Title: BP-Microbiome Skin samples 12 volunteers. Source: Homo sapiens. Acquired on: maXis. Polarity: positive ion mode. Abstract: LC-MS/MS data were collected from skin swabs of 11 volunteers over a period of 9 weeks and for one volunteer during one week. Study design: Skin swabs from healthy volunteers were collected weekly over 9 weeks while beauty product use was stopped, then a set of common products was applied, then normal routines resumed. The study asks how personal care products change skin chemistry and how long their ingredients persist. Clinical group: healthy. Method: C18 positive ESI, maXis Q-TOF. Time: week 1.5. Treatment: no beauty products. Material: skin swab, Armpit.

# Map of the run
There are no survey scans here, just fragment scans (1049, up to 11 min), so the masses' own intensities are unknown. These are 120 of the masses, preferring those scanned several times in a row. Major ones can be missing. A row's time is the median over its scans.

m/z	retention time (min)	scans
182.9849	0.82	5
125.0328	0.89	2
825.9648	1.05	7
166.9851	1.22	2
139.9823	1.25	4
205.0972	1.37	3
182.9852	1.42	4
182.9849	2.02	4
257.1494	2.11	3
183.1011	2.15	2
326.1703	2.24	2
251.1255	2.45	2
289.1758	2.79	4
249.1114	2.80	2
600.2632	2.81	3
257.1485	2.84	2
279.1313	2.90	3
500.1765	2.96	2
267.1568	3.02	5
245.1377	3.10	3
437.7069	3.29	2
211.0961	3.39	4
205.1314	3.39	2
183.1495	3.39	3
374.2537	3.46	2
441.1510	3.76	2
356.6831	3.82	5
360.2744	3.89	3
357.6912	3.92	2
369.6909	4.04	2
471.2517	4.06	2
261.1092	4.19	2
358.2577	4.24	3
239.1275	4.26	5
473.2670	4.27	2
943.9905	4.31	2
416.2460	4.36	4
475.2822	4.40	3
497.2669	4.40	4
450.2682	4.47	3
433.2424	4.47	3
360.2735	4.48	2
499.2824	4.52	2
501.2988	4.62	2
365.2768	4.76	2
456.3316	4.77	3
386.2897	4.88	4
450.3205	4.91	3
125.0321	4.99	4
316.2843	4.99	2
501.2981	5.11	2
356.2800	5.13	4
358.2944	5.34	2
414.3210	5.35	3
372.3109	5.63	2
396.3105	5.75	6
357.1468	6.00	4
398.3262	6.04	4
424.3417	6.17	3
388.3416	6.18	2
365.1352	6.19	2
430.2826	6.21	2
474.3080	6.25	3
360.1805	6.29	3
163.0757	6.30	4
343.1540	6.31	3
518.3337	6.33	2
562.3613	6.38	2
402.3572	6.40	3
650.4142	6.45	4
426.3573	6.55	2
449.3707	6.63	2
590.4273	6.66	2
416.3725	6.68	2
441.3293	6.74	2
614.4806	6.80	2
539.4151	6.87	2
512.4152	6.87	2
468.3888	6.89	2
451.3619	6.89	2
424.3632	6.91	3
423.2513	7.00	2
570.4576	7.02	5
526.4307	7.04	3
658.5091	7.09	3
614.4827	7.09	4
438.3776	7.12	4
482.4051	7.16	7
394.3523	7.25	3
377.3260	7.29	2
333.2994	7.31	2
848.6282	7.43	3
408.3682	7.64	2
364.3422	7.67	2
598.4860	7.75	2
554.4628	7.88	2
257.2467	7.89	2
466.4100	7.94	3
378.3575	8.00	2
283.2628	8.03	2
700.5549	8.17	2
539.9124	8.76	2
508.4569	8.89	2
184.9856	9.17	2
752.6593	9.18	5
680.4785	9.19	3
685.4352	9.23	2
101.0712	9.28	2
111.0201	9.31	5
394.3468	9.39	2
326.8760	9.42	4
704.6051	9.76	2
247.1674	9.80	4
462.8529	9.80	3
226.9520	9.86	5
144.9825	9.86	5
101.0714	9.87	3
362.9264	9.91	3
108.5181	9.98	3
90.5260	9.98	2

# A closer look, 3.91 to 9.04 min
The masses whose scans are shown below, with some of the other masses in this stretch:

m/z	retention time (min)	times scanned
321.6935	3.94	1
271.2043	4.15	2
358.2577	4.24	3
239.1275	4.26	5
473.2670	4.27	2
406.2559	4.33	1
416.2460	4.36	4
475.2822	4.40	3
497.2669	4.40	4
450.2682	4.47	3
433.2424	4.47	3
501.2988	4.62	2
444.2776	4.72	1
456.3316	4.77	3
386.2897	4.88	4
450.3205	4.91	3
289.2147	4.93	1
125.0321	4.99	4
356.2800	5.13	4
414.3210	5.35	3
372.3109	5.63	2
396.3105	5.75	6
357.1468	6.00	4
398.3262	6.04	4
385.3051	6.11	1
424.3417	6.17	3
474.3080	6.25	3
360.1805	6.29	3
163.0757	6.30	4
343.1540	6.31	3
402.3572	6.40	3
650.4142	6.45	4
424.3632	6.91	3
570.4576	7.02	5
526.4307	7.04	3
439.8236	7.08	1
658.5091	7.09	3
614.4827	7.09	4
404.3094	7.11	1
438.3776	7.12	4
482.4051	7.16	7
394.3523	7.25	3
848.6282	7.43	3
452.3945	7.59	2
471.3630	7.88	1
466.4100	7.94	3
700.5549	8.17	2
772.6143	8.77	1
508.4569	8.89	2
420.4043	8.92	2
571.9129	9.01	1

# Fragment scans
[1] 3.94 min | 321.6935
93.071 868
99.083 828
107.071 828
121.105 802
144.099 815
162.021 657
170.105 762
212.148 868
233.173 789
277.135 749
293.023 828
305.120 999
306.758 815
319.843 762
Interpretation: Small ions: 93.071 C7H9+. Formula: undetermined. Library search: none.

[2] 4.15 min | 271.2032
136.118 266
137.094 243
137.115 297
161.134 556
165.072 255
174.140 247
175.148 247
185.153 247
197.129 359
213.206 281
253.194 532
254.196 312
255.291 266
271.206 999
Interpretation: Ion formula C19H27O+; adduct and structure open. A better scan would help confirm this. Some main peaks are unassigned, so the spectrum may be mixed.

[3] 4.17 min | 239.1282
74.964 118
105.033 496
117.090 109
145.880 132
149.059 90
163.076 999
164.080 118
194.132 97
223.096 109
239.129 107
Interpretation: C13H19O4+; most likely C13H18O4 as [M+H]+. No structure assigned. Likely class: Benzene and substituted derivatives.
Peak assignments: 239.129 C13H19O4+ (precursor); 223.096 C12H15O4+ (loss of CH4); 163.076 C10H11O2+ (loss of C3H8O2); 149.059 C9H9O2+ (loss of C4H10O2); 117.090 C6H13O2+; 105.033 C7H5O+

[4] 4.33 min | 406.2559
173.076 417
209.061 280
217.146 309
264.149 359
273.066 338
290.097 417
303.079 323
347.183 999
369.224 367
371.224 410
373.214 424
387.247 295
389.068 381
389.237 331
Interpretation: Tentative composition C21H37NNaO5+. This ion alone may not settle the call. Some main peaks are unassigned, so the spectrum may be mixed.

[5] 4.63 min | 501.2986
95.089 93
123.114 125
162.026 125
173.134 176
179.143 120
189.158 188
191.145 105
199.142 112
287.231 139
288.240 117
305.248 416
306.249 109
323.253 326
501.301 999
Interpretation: Candidate ion formulas, none certain: C28H41N2O6+, score 0.37; C25H45N2O6S+, score 0.18. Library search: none.

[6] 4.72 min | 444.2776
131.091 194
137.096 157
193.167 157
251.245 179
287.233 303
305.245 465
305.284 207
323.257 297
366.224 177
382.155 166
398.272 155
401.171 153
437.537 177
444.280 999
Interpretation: Mass differences fit CH2O2 to 398.272. Formula: undetermined. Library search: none.

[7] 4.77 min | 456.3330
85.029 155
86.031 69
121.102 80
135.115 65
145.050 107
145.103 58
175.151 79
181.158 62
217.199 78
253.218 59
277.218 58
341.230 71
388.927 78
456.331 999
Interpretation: [M+H]+ of CAR 18:2;O2, C25H45NO6 (rule-based lipid annotation).
Peak assignments: 456.331 C25H46NO6+ (precursor); 341.230 C19H33O5+; 277.218 C18H29O2+; 253.218 C16H29O2+; 181.158 C12H21O+; 145.050 C6H9O4+; 135.115 C10H15+; 121.102 C9H13+; 85.029 C4H5O2+

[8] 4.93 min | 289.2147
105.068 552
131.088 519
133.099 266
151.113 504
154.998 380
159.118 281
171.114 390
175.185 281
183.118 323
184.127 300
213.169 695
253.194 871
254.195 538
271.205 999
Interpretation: Ion formula C19H29O2+; adduct and structure open. Some main peaks are unassigned, so the spectrum may be mixed.

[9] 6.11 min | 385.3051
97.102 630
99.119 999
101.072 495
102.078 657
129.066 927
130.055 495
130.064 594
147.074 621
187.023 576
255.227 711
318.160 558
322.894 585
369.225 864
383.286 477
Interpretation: Small ions: 101.072 C4H9N2O+, 97.102 C7H13+. Formula: undetermined. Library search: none.

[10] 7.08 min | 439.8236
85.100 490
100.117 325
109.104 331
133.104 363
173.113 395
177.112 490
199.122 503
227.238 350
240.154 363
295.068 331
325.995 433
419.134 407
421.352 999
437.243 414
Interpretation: Small ions: 85.100 C6H13+. Formula: undetermined. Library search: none.

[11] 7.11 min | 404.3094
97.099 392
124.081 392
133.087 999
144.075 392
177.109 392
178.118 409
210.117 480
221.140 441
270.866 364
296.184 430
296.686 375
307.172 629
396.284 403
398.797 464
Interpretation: Small ions: 144.075 C5H10N3O2+. Formula: undetermined. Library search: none.

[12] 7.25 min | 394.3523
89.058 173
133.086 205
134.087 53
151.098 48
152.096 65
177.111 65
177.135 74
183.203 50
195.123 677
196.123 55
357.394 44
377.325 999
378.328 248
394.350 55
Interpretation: C21H48NO5+; most likely C21H44O5 as [M+NH4]+. No structure assigned. Likely class: Organooxygen compounds.
Peak assignments: 394.350 C21H48NO5+ (precursor); 377.325 C21H45O5+ (loss of NH3); 195.123 C8H19O5+; 151.098 C6H15O4+
Possible structures for C21H44O5 [M+NH4]+ (probability): 0.24 2-[2-[2-(2-tridecoxyethoxy)ethoxy]ethoxy]ethanol, CCCCCCCCCCCCCOCCOCCOCCOCCO; 0.10 2-[2-[2-[2-(11-methyldodecoxy)ethoxy]ethoxy]ethoxy]ethanol, CC(C)CCCCCCCCCCOCCOCCOCCOCCO; 0.03 CCCCCCCCCC(C)CCOCCOCCOCCOCCO (in silico); 0.63 not listed

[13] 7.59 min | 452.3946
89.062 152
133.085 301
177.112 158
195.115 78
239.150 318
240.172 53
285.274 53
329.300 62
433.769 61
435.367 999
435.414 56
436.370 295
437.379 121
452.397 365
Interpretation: C24H54NO6+; most likely C24H50O6 as [M+NH4]+. No structure assigned. Likely class: Organooxygen compounds.
Peak assignments: 452.397 C24H54NO6+ (precursor); 435.367 C24H51O6+ (loss of NH3); 239.150 C10H23O6+
Possible structures for C24H50O6 [M+NH4]+ (probability): 0.52 CCCCCCCCCCCCCCOCCOCCOCCOCCOCCO; 0.48 not listed

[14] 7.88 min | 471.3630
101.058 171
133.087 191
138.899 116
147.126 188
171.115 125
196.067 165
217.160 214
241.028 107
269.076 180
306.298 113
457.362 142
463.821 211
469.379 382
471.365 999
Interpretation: Tentative composition C25H52NaO6+. This ion alone may not settle the call.

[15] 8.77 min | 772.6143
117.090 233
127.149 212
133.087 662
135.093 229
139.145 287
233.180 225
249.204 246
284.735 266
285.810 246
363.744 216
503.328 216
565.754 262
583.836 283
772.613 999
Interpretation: Small ions: 127.149 C9H19+. Formula: undetermined. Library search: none.

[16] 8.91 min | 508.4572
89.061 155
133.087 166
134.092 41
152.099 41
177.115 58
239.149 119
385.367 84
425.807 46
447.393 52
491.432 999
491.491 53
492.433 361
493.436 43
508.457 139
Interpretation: C28H62NO6+; most likely C28H58O6 as [M+NH4]+. No structure assigned. Likely class: Organooxygen compounds.
Peak assignments: 508.457 C28H62NO6+ (precursor); 491.432 C28H59O6+ (loss of NH3); 239.149 C10H23O6+
Possible structures for C28H58O6 [M+NH4]+ (probability): 0.44 2-[2-[2-[2-(2-octadecoxyethoxy)ethoxy]ethoxy]ethoxy]ethanol, CCCCCCCCCCCCCCCCCCOCCOCCOCCOCCOCCO; 0.56 not listed

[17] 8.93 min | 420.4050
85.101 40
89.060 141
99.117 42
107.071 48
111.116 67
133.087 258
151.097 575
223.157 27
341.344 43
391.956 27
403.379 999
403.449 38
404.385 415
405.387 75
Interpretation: C24H54NO4+; most likely C24H50O4 as [M+NH4]+. No structure assigned.
Peak assignments: 403.379 C24H51O4+ (loss of NH3); 341.344 C22H45O2+; 151.097 C6H15O4+; 111.116 C8H15+; 107.071 C4H11O3+; 99.117 C7H15+; 85.101 C6H13+
Possible structures for C24H50O4 [M+NH4]+ (probability): 0.50 2-[2-(2-octadecoxyethoxy)ethoxy]ethanol, CCCCCCCCCCCCCCCCCCOCCOCCOCCO; 0.03 CC(C)CCCCCCCCCCCCCCCOCCOCCOCCO (in silico); 0.47 not listed

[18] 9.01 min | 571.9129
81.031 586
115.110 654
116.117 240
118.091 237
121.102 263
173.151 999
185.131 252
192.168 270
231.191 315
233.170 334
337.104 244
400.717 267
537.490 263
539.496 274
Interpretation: Small ions: 121.102 C9H13+, 116.117 C5H14N3+. Formula: undetermined. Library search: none.

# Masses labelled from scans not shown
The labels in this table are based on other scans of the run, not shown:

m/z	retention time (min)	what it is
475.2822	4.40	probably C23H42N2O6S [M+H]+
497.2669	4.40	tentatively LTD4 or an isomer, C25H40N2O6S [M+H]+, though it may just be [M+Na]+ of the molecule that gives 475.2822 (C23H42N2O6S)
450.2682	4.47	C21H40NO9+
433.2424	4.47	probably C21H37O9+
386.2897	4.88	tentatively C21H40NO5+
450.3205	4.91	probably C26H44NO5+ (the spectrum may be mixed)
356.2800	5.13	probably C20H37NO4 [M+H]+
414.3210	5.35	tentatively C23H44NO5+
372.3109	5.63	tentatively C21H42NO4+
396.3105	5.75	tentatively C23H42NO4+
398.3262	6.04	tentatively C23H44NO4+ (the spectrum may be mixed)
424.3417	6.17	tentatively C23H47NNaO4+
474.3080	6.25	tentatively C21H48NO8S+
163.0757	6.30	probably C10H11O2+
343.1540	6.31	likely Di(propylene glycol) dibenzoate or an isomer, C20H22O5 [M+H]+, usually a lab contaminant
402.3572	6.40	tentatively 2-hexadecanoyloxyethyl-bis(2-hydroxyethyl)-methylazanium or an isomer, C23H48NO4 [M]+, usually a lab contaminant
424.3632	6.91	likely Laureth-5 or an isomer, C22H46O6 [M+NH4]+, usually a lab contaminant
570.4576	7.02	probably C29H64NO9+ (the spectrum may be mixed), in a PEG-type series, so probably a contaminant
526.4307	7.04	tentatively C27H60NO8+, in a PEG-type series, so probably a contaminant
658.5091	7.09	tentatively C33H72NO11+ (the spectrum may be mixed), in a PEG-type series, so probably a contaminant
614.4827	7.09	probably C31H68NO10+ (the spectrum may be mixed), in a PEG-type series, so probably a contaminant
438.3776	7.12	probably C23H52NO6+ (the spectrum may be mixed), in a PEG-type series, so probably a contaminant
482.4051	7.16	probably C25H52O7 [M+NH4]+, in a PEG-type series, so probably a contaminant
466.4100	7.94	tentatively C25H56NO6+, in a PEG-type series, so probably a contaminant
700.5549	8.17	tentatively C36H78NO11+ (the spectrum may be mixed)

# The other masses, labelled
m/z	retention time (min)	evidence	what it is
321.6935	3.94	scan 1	unlabelled
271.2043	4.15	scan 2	probably C19H27O+ (the spectrum may be mixed)
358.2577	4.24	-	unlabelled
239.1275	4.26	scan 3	probably C13H18O4 [M+H]+
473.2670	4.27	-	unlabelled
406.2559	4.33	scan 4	tentatively C21H37NNaO5+ (the spectrum may be mixed)
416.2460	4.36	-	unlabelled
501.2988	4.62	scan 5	unlabelled
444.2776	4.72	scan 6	unlabelled
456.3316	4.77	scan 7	CAR 18:2;O2, C25H45NO6 [M+H]+
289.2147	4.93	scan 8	probably C19H29O2+ (the spectrum may be mixed)
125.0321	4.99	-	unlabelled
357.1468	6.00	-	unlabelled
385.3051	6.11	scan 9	unlabelled
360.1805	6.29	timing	probably [M+NH4]+ of the molecule that gives 343.1540 (likely Di(propylene glycol) dibenzoate or an isomer), usually a lab contaminant
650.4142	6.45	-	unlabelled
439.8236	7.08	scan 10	unlabelled
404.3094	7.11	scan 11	unlabelled
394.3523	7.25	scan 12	probably C21H44O5 [M+NH4]+, in a PEG-type series, so probably a contaminant
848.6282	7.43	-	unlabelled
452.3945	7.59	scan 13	probably C24H50O6 [M+NH4]+, in a PEG-type series, so probably a contaminant
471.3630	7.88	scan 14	tentatively C25H52NaO6+
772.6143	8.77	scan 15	unlabelled
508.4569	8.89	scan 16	probably C28H58O6 [M+NH4]+
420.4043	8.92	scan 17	probably C24H50O4 [M+NH4]+
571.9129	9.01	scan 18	unlabelled

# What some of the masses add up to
- At 6.31 min, 2 masses probably come from one molecule, likely Di(propylene glycol) dibenzoate or an isomer (C20H22O5), usually a lab contaminant: 343.1540 [M+H]+ and 360.1805 [M+NH4]+.